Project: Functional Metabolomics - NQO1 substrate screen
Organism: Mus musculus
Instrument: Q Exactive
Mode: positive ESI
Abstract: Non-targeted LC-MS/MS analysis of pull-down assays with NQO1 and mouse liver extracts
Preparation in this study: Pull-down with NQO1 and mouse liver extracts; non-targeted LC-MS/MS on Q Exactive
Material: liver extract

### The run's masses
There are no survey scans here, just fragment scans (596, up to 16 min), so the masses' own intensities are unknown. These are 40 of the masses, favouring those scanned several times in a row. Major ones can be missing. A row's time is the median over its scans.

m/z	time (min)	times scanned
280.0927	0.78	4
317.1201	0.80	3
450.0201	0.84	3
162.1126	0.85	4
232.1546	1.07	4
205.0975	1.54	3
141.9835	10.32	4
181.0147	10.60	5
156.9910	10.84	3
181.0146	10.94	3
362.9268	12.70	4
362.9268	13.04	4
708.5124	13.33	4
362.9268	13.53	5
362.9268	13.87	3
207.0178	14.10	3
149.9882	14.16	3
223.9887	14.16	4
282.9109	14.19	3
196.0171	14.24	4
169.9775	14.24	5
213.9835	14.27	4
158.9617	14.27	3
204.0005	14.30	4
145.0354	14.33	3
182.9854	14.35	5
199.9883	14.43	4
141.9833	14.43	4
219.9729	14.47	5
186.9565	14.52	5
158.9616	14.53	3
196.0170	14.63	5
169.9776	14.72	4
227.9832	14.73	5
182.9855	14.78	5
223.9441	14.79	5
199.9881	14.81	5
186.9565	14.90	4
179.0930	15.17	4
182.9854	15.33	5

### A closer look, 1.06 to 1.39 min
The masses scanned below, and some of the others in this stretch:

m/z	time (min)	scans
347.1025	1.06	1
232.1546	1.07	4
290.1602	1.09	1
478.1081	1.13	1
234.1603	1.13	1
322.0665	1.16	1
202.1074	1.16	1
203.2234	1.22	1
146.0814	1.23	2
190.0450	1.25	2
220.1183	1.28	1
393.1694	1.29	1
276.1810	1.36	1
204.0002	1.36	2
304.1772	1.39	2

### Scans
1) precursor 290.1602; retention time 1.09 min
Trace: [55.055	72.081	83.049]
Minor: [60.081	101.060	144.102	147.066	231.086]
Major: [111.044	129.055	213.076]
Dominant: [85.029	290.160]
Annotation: C13H23NO6, seen as [M+H]+: CAR 6:1;O2. (acylcarnitine).
Fragment ions: m/z 55.055 C4H7+; m/z 60.081 C3H10N+; m/z 83.049 C5H7O+; m/z 85.029 C4H5O2+; m/z 101.060 C5H9O2+ (C8H15NO4 lost); m/z 111.044 C6H7O2+ (C7H17NO4 lost); m/z 129.055 C6H9O3+ (C7H15NO3 lost); m/z 144.102 C7H14NO2+ (C6H10O4 lost); m/z 213.076 C10H13O5+; m/z 231.086 C10H15O6+ (C3H9N lost); m/z 290.160 C13H24NO6+ (precursor)

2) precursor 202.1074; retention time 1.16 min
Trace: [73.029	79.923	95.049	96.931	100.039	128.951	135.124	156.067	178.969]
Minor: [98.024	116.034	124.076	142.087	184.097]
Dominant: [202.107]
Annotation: Composition C9H16NO4+; not identified further. Confidence 1.00.
Fragment ions: m/z 73.029 C3H5O2+ (C6H11NO2 lost); m/z 95.049 C6H7O+ (C3H9NO3 lost); m/z 98.024 C4H4NO2+ (C5H12O2 lost); m/z 100.039 C4H6NO2+ (C5H10O2 lost); m/z 116.034 C4H6NO3+ (C5H10O lost); m/z 124.076 C7H10NO+ (C2H6O3 lost); m/z 142.087 C7H12NO2+ (C2H4O2 lost); m/z 184.097 C9H14NO3+ (H2O lost); m/z 202.107 C9H16NO4+ (precursor)

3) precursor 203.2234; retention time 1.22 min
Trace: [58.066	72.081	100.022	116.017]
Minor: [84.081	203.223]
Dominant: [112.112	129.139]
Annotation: [M+H]+, C10H26N4, NCCCNCCCCNCCCN, Spermine [level 2]. Class: Organic nitrogen compounds / Organonitrogen compounds.
Fragment ions: m/z 58.066 C3H8N+ (C7H19N3 lost); m/z 72.081 C4H10N+ (C6H17N3 lost); m/z 84.081 C5H10N+; m/z 129.139 C7H17N2+ (*CCCCNCCCN); m/z 203.223 C10H27N4+ (precursor)

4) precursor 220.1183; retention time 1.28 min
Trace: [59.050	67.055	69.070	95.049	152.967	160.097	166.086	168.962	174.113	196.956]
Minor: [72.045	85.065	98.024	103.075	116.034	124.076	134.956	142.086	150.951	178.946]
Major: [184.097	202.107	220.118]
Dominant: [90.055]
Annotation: Level 2: pantothenic acid | C9H17NO5 | [M+H]+ | CC(C)(CO)C(O)C(=O)NCCC(=O)O. Class: Organic oxygen compounds > Organooxygen compounds.
Fragment ions: m/z 59.050 C3H7O+ (C6H11NO4 lost); m/z 67.055 C5H7+ (C4H11NO5 lost); m/z 69.070 C5H9+ (C4H9NO5 lost); m/z 72.045 C3H6NO+ (C6H12O4 lost); m/z 85.065 C5H9O+ (C4H9NO4 lost); m/z 90.055 C3H8NO2+ (C6H10O3 lost); m/z 95.049 C6H7O+; m/z 98.024 C4H4NO2+; m/z 103.075 C5H11O2+ (*C(O)C(C)(C)CO); m/z 116.034 C4H6NO3+ (*C(=O)NCCC(=O)O); m/z 124.076 C7H10NO+; m/z 142.086 C7H12NO2+ (C2H6O3 lost); m/z 160.097 C7H14NO3+ (*CNC(=O)C(O)C(C)(C)CO); m/z 166.086 C9H12NO2+ (3 H2O lost); m/z 174.113 C8H16NO3+ (CH2O2 lost); m/z 184.097 C9H14NO3+ (2 H2O lost); m/z 202.107 C9H16NO4+ (H2O lost); m/z 220.118 C9H18NO5+ (precursor)

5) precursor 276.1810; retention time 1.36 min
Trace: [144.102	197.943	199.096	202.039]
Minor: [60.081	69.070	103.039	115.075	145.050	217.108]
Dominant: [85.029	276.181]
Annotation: Level 3: CAR 6:0;O | C13H25NO5 | [M+H]+.
Fragment ions: m/z 60.081 C3H10N+; m/z 69.070 C5H9+; m/z 85.029 C4H5O2+ (C9H21NO3 lost); m/z 103.039 C4H7O3+ (C9H19NO2 lost); m/z 115.075 C6H11O2+ (C7H15NO3 lost); m/z 145.050 C6H9O4+ (C7H17NO lost); m/z 217.108 C10H17O5+ (C3H9N lost); m/z 276.181 C13H26NO5+ (precursor)

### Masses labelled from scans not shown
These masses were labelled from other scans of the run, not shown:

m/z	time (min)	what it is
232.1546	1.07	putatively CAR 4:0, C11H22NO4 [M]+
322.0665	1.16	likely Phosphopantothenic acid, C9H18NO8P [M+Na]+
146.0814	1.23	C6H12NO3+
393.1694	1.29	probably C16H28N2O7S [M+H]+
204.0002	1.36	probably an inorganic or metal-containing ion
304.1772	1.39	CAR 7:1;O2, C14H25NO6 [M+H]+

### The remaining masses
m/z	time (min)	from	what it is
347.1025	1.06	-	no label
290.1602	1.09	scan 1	putatively CAR 6:1;O2, C13H23NO6 [M+H]+
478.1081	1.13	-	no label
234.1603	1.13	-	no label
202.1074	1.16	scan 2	C9H16NO4+
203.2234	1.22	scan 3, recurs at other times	putatively Spermine, C10H26N4 [M+H]+ (perhaps background, or a peak's tail)
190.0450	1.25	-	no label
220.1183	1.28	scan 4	putatively pantothenic acid, C9H17NO5 [M+H]+
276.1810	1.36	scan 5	CAR 6:0;O, C13H25NO5 [M+H]+